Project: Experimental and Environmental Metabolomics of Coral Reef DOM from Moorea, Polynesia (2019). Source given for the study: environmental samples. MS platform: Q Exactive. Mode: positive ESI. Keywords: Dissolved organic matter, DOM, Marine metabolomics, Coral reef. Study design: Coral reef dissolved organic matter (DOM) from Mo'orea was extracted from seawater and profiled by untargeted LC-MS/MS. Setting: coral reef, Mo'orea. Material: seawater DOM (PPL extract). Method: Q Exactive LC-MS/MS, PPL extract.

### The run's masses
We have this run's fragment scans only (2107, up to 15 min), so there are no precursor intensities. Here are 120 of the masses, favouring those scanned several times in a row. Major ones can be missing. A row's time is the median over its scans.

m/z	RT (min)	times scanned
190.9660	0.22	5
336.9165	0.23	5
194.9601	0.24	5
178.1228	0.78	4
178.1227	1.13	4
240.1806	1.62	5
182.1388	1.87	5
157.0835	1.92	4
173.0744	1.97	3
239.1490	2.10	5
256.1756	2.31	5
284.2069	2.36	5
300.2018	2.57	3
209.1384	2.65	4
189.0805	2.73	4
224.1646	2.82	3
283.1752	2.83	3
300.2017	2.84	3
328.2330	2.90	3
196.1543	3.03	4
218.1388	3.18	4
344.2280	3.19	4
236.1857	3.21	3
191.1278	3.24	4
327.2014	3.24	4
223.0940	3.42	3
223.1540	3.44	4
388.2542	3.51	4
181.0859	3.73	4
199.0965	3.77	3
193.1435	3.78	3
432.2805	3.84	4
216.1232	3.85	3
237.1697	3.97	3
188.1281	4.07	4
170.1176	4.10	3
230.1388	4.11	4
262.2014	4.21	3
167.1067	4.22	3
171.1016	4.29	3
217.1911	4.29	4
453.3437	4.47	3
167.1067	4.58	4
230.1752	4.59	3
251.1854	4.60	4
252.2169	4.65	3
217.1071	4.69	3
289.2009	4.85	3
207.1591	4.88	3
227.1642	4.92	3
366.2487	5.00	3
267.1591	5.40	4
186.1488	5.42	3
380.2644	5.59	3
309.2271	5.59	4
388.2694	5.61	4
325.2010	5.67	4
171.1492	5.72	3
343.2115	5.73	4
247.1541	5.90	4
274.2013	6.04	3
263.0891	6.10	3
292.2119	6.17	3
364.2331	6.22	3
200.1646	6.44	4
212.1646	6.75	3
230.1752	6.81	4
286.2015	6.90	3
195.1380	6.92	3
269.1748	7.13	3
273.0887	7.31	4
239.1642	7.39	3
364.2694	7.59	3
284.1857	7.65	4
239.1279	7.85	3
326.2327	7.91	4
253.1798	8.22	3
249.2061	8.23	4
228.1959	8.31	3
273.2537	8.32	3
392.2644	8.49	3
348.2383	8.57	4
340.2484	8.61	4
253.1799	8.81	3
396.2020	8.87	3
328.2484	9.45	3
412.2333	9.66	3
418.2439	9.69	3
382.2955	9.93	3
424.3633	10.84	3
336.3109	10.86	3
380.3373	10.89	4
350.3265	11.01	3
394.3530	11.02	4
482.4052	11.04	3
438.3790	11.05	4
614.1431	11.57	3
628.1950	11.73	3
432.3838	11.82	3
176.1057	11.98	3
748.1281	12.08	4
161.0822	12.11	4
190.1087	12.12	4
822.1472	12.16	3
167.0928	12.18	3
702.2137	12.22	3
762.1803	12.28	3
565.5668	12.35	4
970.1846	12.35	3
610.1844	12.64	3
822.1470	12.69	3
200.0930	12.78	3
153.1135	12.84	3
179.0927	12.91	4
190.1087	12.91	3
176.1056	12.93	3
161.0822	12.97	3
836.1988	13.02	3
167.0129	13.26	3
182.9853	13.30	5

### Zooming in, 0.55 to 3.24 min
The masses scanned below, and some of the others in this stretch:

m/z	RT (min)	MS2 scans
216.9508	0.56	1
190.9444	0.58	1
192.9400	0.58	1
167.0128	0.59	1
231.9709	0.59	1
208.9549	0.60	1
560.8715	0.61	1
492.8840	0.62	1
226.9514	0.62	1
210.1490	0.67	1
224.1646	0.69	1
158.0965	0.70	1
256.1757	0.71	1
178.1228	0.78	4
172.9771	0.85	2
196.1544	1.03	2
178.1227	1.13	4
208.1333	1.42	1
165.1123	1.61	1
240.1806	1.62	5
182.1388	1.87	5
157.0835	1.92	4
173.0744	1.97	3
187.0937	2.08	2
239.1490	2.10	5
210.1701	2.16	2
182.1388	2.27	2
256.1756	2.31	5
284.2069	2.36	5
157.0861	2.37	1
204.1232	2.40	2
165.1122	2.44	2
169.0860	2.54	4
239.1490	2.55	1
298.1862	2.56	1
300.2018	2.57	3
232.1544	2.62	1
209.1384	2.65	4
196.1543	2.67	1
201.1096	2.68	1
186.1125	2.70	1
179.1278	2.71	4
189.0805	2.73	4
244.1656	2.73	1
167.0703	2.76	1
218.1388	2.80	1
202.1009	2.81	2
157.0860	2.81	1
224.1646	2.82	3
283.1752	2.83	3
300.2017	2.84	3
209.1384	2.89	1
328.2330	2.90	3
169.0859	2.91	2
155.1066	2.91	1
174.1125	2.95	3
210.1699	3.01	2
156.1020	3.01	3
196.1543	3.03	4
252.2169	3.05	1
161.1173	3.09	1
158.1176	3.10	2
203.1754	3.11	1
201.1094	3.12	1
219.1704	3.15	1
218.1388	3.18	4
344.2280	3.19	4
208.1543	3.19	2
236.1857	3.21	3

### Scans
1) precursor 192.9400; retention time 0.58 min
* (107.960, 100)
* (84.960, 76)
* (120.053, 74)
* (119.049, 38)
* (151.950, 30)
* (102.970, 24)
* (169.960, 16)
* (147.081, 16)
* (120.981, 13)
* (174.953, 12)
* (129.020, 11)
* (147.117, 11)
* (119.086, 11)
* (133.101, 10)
Reads as calcium adduct ion (CaCHN2O7+).

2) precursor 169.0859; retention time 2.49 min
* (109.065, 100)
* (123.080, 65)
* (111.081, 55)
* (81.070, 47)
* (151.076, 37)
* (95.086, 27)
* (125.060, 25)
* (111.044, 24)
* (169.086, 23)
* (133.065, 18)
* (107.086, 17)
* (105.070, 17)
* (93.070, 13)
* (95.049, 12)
The ion is C9H13O3+.
Peak assignments: 81.070 C6H9+ (C3H4O3 lost); 93.070 C7H9+ (C2H4O3 lost); 95.049 C6H7O+ (C3H6O2 lost); 95.086 C7H11+ (C2H2O3 lost); 105.070 C8H9+ (CH2O2 + H2O lost); 107.086 C8H11+ (CH2O3 lost); 109.065 C7H9O+ (C2H4O2 lost); 111.044 C6H7O2+ (C3H6O lost); 111.081 C7H11O+ (C2H2O2 lost); 123.080 C8H11O+ (CH2O2 lost); 125.060 C7H9O2+ (C2H4O lost); 133.065 C9H9O+ (2 H2O lost); 151.076 C9H11O2+ (H2O lost); 169.086 C9H13O3+ precursor

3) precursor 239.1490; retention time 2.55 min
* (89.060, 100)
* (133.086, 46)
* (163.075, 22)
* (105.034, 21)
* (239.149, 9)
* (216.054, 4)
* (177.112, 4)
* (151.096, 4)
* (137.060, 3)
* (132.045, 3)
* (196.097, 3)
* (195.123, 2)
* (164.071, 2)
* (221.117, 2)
The ion is C10H23O6+. May be an in-source fragment.
Peak assignments: 89.060 C4H9O2+; 105.034 C7H5O+; 133.086 C6H13O3+; 177.112 C8H17O4+ (C2H6O2 lost); 239.149 C10H23O6+ precursor

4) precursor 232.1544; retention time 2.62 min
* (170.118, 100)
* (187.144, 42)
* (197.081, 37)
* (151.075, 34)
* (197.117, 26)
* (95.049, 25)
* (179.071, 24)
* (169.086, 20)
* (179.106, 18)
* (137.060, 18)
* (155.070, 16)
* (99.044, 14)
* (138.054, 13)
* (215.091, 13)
The ion is C11H22NO4+.
Peak assignments: 95.049 C6H7O+; 99.044 C5H7O2+; 137.060 C8H9O2+; 151.075 C9H11O2+; 155.070 C8H11O3+; 169.086 C9H13O3+; 170.118 C9H16NO2+ (C2H6O2 lost); 179.106 C11H15O2+ (2 H2O + NH3 lost); 197.117 C11H17O3+ (H2O + NH3 lost)

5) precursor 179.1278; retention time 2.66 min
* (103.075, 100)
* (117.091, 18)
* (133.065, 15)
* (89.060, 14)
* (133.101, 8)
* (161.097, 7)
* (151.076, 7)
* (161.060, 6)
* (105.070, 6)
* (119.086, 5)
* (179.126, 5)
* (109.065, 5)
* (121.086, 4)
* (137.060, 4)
Ion C8H19O4+, likely [M+H]+ of C8H18O4; structure open.
Peak assignments: 89.060 C4H9O2+ (C4H10O2 lost); 103.075 C5H11O2+ (C3H8O2 lost); 109.065 C7H9O+; 117.091 C6H13O2+ (C2H6O2 lost); 179.126 C8H19O4+ precursor

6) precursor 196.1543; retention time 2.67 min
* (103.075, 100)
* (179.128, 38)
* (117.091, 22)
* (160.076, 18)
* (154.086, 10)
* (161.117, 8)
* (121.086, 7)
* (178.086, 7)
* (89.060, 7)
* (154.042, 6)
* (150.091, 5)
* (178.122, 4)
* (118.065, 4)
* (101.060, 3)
Ion C8H22NO4+, likely [M+NH4]+ of C8H18O4; structure open.
Chance of each structure for C8H18O4 [M+NH4]+: 2-(2-(2-ethoxyethoxy)ethoxy)ethanol, COCCOCCOCCOC: 0.08; 3-[3-(2-hydroxyethoxy)propoxy]propan-1-ol, OCCCOCCCOCCO: 0.03; 1-[1-(2-hydroxyethoxy)propan-2-yloxy]propan-2-ol, CC(O)COC(C)COCCO (in silico): 0.03; none of these: 0.86
Peak assignments: 89.060 C4H9O2+; 103.075 C5H11O2+; 117.091 C6H13O2+; 161.117 C8H17O3+ (H2O + NH3 lost); 179.128 C8H19O4+ (NH3 lost)

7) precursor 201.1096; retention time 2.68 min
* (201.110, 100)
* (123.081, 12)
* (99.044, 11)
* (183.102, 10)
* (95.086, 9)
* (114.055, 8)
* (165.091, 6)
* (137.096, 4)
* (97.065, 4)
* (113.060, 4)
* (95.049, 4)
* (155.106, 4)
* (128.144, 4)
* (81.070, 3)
Comes out with scan 6, and together they fit one molecule, C8H18O4, as [M+NH4]+ there and [M+Na]+ here. The ion is then C8H18NaO4+.
Peak assignments: 81.070 C6H9+; 95.049 C6H7O+; 95.086 C7H11+; 97.065 C6H9O+; 99.044 C5H7O2+; 113.060 C6H9O2+; 123.081 C8H11O+; 201.110 C8H18NaO4+ precursor

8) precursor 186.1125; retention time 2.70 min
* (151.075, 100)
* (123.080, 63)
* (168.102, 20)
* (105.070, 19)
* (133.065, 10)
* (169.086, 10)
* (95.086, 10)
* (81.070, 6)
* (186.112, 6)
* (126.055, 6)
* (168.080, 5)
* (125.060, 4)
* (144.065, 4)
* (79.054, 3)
The ion is C9H16NO3+.
Peak assignments: 81.070 C6H9+; 95.086 C7H11+ (C2H5NO3 lost); 105.070 C8H9+; 123.080 C8H11O+ (CH5NO2 lost); 125.060 C7H9O2+ (C2H7NO lost); 126.055 C6H8NO2+ (C3H8O lost); 133.065 C9H9O+ (2 H2O + NH3 lost); 151.075 C9H11O2+ (H2O + NH3 lost); 168.102 C9H14NO2+ (H2O lost); 169.086 C9H13O3+ (NH3 lost); 186.112 C9H16NO3+ precursor

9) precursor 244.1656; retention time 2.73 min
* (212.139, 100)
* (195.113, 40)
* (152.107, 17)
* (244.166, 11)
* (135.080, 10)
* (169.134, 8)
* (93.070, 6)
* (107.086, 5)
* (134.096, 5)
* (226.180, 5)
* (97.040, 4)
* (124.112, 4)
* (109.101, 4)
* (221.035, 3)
Ion C11H22N3O3+, likely [M+H]+ of C11H21N3O3; structure open.
Peak assignments: 93.070 C7H9+; 97.040 C4H5N2O+; 107.086 C8H11+; 134.096 C9H12N+; 135.080 C9H11O+; 152.107 C9H14NO+ (C2H8N2O2 lost); 169.134 C9H17N2O+ (C2H5NO2 lost); 195.113 C10H15N2O2+; 212.139 C10H18N3O2+ (CH4O lost); 244.166 C11H22N3O3+ precursor

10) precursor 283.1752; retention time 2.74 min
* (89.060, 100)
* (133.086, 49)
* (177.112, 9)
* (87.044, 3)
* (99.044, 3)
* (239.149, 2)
Putatively Hexaethylene glycol (C12H26O7, [M+H]+): OCCOCCOCCOCCOCCOCCO.
Peak assignments: 87.044 C4H7O2+; 89.060 C4H9O2+; 133.086 C6H13O3+; 177.112 C8H17O4+; 239.149 C10H23O6+ (C2H4O lost)

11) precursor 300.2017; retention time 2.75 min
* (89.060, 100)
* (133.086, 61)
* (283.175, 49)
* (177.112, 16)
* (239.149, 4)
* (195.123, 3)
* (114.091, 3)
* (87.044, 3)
Elutes with scan 10, and together they fit one molecule, C12H26O7, as [M+H]+ there and [M+NH4]+ here. C12H26O7, seen as [M+NH4]+; assigned to Hexaethylene glycol, OCCOCCOCCOCCOCCOCCO.
Chance of each structure for C12H26O7 [M+NH4]+: Hexaethylene glycol, OCCOCCOCCOCCOCCOCCO: 0.95; none of these: 0.05
Peak assignments: 89.060 C4H9O2+; 133.086 C6H13O3+; 283.175 C12H27O7+ (NH3 lost)

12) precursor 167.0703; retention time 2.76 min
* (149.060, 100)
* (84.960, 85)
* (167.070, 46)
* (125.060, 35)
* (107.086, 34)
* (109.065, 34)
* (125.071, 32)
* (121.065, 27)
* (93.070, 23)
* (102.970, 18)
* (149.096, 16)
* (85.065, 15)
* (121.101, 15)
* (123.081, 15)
The ion is C9H11O3+.
Peak assignments: 85.065 C5H9O+ (C4H2O2 lost); 93.070 C7H9+ (C2H2O3 lost); 109.065 C7H9O+ (C2H2O2 lost); 121.065 C8H9O+ (CH2O2 lost); 123.081 C8H11O+ (CO2 lost); 125.060 C7H9O2+ (C2H2O lost); 149.060 C9H9O2+ (H2O lost); 167.070 C9H11O3+ precursor

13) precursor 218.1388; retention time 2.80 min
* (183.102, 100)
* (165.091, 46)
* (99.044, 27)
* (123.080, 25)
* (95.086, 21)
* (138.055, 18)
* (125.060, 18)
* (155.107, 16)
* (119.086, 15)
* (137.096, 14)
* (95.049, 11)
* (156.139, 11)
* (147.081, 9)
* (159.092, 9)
The ion is C10H20NO4+.
Peak assignments: 95.049 C6H7O+; 95.086 C7H11+; 99.044 C5H7O2+; 119.086 C9H11+; 123.080 C8H11O+; 125.060 C7H9O2+; 137.096 C9H13O+; 147.081 C10H11O+; 155.107 C9H15O2+ (CH5NO2 lost); 156.139 C9H18NO+ (CH2O3 lost); 165.091 C10H13O2+ (2 H2O + NH3 lost); 183.102 C10H15O3+ (H2O + NH3 lost)

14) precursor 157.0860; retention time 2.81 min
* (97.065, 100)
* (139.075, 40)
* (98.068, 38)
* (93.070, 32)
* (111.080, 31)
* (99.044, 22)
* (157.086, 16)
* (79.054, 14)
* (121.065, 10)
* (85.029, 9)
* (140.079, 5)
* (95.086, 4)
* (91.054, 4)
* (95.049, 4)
The ion is C8H13O3+.
Peak assignments: 79.054 C6H7+ (C2H6O3 lost); 85.029 C4H5O2+ (C4H8O lost); 93.070 C7H9+ (CH2O2 + H2O lost); 95.086 C7H11+ (CH2O3 lost); 97.065 C6H9O+ (C2H4O2 lost); 99.044 C5H7O2+ (C3H6O lost); 111.080 C7H11O+ (CH2O2 lost); 121.065 C8H9O+ (2 H2O lost); 139.075 C8H11O2+ (H2O lost); 157.086 C8H13O3+ precursor

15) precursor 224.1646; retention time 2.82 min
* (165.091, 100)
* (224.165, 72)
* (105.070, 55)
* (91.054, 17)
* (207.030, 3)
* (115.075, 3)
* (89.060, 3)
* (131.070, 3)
The ion is C13H22NO2+.
Peak assignments: 91.054 C7H7+; 105.070 C8H9+; 165.091 C10H13O2+ (C3H9N lost); 224.165 C13H22NO2+ precursor

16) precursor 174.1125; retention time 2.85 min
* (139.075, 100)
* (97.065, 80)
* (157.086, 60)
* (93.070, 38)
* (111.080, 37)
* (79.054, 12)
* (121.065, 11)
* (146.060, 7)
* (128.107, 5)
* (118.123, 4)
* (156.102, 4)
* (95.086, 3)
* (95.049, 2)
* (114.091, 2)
Ion C8H16NO3+, likely [M+NH4]+ of C8H12O3; structure open.
Peak assignments: 79.054 C6H7+; 93.070 C7H9+; 97.065 C6H9O+ (C2H7NO2 lost); 111.080 C7H11O+ (CH5NO2 lost); 121.065 C8H9O+ (2 H2O + NH3 lost); 139.075 C8H11O2+ (H2O + NH3 lost); 157.086 C8H13O3+ (NH3 lost)

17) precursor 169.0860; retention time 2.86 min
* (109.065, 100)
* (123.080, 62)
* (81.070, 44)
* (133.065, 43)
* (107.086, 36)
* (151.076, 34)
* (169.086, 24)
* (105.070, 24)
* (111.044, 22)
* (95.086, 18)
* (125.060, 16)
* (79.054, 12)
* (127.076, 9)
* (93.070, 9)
The ion is C9H13O3+.
Chance of each structure for C9H12O3 [M+H]+: 3-methyl-2-(3-oxobutyl)-2H-furan-5-one, CC(=O)CCC1OC(=O)C=C1C: 0.18; Epoxyoxophorone, CC1(C)CC(=O)C2OC2(C)C1=O: 0.04; 2-(3-oxobutyl)cyclopentane-1,3-dione, CC(=O)CCC1C(=O)CCC1=O: 0.03; CC(=O)CCC1=C(C)COC1=O (in silico): 0.03; none of these: 0.72
Peak assignments: 79.054 C6H7+ (C3H6O3 lost); 81.070 C6H9+ (C3H4O3 lost); 93.070 C7H9+ (C2H4O3 lost); 95.086 C7H11+ (C2H2O3 lost); 105.070 C8H9+ (CH2O2 + H2O lost); 107.086 C8H11+ (CH2O3 lost); 109.065 C7H9O+ (C2H4O2 lost); 111.044 C6H7O2+ (C3H6O lost); 123.080 C8H11O+ (CH2O2 lost); 125.060 C7H9O2+ (C2H4O lost); 127.076 C7H11O2+ (C2H2O lost); 133.065 C9H9O+ (2 H2O lost); 151.076 C9H11O2+ (H2O lost); 169.086 C9H13O3+ precursor

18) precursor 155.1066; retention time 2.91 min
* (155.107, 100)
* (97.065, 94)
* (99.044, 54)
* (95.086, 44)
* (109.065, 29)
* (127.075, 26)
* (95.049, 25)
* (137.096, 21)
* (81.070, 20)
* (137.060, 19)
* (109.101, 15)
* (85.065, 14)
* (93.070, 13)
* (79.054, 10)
The ion is C9H15O2+.
Peak assignments: 79.054 C6H7+ (C3H8O2 lost); 81.070 C6H9+ (C3H6O2 lost); 85.065 C5H9O+ (C4H6O lost); 93.070 C7H9+ (C2H6O2 lost); 95.049 C6H7O+ (C3H8O lost); 95.086 C7H11+ (C2H4O2 lost); 97.065 C6H9O+ (C3H6O lost); 99.044 C5H7O2+ (C4H8 lost); 109.065 C7H9O+ (C2H6O lost); 109.101 C8H13+ (CH2O2 lost); 127.075 C7H11O2+ (C2H4 lost); 137.096 C9H13O+ (H2O lost); 155.107 C9H15O2+ precursor

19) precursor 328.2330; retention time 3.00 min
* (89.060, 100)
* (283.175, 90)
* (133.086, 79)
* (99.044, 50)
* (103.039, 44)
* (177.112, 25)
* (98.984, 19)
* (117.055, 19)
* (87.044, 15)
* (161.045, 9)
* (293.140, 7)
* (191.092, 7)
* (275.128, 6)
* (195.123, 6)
Ion C14H34NO7+, likely [M+NH4]+ of C14H30O7; structure open. This scan alone may not settle the call.
Peak assignments: 87.044 C4H7O2+; 89.060 C4H9O2+; 99.044 C5H7O2+; 103.039 C4H7O3+; 117.055 C5H9O3+; 133.086 C6H13O3+; 161.045 C6H9O5+; 177.112 C8H17O4+; 195.123 C8H19O5+; 283.175 C12H27O7+ (C2H7N lost)

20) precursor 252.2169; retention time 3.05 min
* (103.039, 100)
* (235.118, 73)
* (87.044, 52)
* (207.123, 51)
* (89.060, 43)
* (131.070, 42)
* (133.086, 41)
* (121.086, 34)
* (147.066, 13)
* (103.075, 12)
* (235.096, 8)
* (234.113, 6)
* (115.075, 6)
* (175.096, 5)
Best ion formula, uncertain: C12H30NO4+. Another ion of the same compound would help confirm this.
Peak assignments: 87.044 C4H7O2+; 89.060 C4H9O2+; 103.039 C4H7O3+; 103.075 C5H11O2+; 115.075 C6H11O2+; 131.070 C6H11O3+; 133.086 C6H13O3+

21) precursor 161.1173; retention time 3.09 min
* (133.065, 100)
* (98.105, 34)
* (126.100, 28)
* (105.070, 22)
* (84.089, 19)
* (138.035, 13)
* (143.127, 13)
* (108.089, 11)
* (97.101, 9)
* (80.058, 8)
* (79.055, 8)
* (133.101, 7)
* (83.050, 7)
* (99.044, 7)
Best ion formula, uncertain: C8H17O3+. Much of the strong signal is not assigned to this ion.

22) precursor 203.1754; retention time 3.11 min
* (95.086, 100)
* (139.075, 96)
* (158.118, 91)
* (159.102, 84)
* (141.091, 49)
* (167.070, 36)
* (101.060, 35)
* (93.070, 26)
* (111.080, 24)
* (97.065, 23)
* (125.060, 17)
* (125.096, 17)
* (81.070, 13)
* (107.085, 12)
Neutral losses: C2H7N to 158.118. Fragments with one fitting formula: 158.118 C8H16NO2+, 101.060 C5H9O2+, 95.086 C7H11+, 81.070 C6H9+. No formula scored well. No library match.

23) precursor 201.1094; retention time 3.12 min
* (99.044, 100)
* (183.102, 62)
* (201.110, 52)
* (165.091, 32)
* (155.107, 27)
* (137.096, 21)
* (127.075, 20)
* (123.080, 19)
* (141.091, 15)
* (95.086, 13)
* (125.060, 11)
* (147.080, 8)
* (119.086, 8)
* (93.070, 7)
Best ion formula, uncertain: C8H18NaO4+. Another ion of the same compound would help confirm this.
Peak assignments: 93.070 C7H9+; 95.086 C7H11+; 99.044 C5H7O2+; 123.080 C8H11O+; 127.075 C7H11O2+; 141.091 C8H13O2+; 201.110 C8H18NaO4+ precursor

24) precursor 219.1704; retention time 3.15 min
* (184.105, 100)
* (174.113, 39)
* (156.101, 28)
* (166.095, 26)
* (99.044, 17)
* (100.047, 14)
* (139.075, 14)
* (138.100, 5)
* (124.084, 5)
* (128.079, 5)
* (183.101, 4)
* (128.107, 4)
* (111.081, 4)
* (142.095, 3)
Ion C10H23N2O3+, likely [M+NH4]+ of C10H19NO3; structure open. Much of the strong signal is not assigned to this ion.

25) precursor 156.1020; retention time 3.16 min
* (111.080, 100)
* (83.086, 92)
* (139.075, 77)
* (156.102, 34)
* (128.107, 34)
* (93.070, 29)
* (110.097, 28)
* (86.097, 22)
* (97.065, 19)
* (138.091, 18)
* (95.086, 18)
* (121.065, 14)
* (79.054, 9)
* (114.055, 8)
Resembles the [M+H-H2O]+ spectrum of Norepinephrine (NCC(O)c1ccc(O)c(O)c1, m/z 152.0706); the precursor differs by +H4. That gives C8H14NO2+. Treat the relationship as a lead only.
Peak assignments: 79.054 C6H7+ (C2H7NO2 lost); 83.086 C6H11+ (C2H3NO2 lost); 93.070 C7H9+ (CH5NO2 lost); 95.086 C7H11+ (CH3NO2 lost); 97.065 C6H9O+ (C2H5NO lost); 110.097 C7H12N+ (CH2O2 lost); 111.080 C7H11O+ (CH3NO lost); 128.107 C7H14NO+ (CO lost); 138.091 C8H12NO+ (H2O lost); 139.075 C8H11O2+ (NH3 lost); 156.102 C8H14NO2+ precursor

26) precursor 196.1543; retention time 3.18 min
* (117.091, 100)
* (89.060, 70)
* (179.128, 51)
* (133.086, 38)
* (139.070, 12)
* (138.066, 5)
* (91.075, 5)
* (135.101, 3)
[M+NH4]+ of C8H18O4, probably 2-[2-(2-Ethoxyethoxy)ethoxy]ethanol, CCOCCOCCOCCO.
Chance of each structure for C8H18O4 [M+NH4]+: 2-[2-(2-Ethoxyethoxy)ethoxy]ethanol, CCOCCOCCOCCO: 0.74; none of these: 0.26
Peak assignments: 89.060 C4H9O2+; 91.075 C4H11O2+; 117.091 C6H13O2+; 133.086 C6H13O3+; 179.128 C8H19O4+ (NH3 lost)

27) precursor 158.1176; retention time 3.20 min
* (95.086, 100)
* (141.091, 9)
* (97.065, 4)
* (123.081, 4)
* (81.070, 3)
The ion is C8H16NO2+.
Peak assignments: 95.086 C7H11+ (CH5NO2 lost); 141.091 C8H13O2+ (NH3 lost)

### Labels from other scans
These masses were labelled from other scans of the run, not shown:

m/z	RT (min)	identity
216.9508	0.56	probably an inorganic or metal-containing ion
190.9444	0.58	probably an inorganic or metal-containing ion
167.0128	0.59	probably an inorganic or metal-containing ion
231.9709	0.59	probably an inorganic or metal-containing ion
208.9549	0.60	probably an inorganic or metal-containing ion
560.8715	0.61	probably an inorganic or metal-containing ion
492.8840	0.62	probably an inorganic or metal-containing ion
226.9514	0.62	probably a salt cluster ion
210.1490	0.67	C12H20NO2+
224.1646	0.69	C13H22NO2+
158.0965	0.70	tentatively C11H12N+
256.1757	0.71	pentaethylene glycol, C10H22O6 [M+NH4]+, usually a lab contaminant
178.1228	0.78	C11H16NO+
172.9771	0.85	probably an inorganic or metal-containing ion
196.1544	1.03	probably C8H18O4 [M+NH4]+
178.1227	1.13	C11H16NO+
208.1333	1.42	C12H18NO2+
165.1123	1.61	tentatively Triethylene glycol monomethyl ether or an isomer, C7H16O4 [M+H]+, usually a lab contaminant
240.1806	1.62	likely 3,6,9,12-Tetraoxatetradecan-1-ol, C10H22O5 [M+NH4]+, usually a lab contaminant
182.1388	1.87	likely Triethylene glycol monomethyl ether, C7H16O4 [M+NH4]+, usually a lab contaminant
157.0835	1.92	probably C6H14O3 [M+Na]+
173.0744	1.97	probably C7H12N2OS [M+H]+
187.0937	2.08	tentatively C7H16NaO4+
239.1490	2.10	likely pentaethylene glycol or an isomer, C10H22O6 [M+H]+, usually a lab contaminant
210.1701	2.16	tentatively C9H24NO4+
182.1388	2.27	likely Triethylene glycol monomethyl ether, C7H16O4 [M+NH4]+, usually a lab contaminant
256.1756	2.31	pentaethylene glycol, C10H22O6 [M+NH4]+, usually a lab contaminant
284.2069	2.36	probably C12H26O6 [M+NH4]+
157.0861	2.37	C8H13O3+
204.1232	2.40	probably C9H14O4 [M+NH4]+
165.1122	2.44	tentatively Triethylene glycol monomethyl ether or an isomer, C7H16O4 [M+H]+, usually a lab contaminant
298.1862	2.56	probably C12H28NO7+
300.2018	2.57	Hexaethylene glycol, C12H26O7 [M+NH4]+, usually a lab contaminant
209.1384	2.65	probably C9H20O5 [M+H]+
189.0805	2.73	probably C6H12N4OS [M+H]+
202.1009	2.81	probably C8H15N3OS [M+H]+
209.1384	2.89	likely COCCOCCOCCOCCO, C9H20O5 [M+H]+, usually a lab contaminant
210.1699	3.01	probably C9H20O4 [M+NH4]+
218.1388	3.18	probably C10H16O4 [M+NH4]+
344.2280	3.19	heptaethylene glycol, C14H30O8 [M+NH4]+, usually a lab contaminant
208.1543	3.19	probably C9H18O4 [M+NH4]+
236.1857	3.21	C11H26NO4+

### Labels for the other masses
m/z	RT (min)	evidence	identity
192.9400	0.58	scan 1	probably a calcium adduct ion
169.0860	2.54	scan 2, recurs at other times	C9H13O3+ (perhaps background, or a peak's tail)
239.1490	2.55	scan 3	C10H23O6+
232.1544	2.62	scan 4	C11H22NO4+
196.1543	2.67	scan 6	probably C8H18O4 [M+NH4]+
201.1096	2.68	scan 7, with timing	probably [M+Na]+ of the molecule that gives 196.1543 (C8H18O4)
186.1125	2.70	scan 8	C9H16NO3+
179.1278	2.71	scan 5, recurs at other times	probably C8H18O4 [M+H]+ (perhaps background, or a peak's tail)
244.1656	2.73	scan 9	probably C11H21N3O3 [M+H]+
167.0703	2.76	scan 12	C9H11O3+
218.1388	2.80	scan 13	C10H20NO4+
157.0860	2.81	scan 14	C8H13O3+
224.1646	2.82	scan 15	C13H22NO2+
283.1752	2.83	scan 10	putatively Hexaethylene glycol, C12H26O7 [M+H]+, usually a lab contaminant
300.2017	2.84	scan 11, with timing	probably [M+NH4]+ of the molecule that gives 283.1752 (putatively Hexaethylene glycol), usually a lab contaminant
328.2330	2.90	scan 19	probably C14H30O7 [M+NH4]+
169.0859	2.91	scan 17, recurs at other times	C9H13O3+ (perhaps background, or a peak's tail)
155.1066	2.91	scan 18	C9H15O2+
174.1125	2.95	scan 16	probably C8H12O3 [M+NH4]+
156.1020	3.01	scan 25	C8H14NO2+
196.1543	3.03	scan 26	likely 2-[2-(2-Ethoxyethoxy)ethoxy]ethanol, C8H18O4 [M+NH4]+, usually a lab contaminant
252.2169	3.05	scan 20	tentatively C12H30NO4+
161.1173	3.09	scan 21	tentatively C8H17O3+ (the spectrum may be mixed)
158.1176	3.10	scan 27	C8H16NO2+
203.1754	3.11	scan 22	unknown
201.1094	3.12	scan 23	tentatively C8H18NaO4+
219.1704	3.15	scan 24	probably C10H19NO3 [M+NH4]+ (the spectrum may be mixed)

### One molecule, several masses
- At 2.67 min, 2 masses probably come from one molecule, C8H18O4: 196.1543 [M+NH4]+ and 201.1096 [M+Na]+.
- At 2.83 min, 2 masses probably come from one molecule, putatively Hexaethylene glycol (C12H26O7), usually a lab contaminant: 283.1752 [M+H]+ and 300.2017 [M+NH4]+.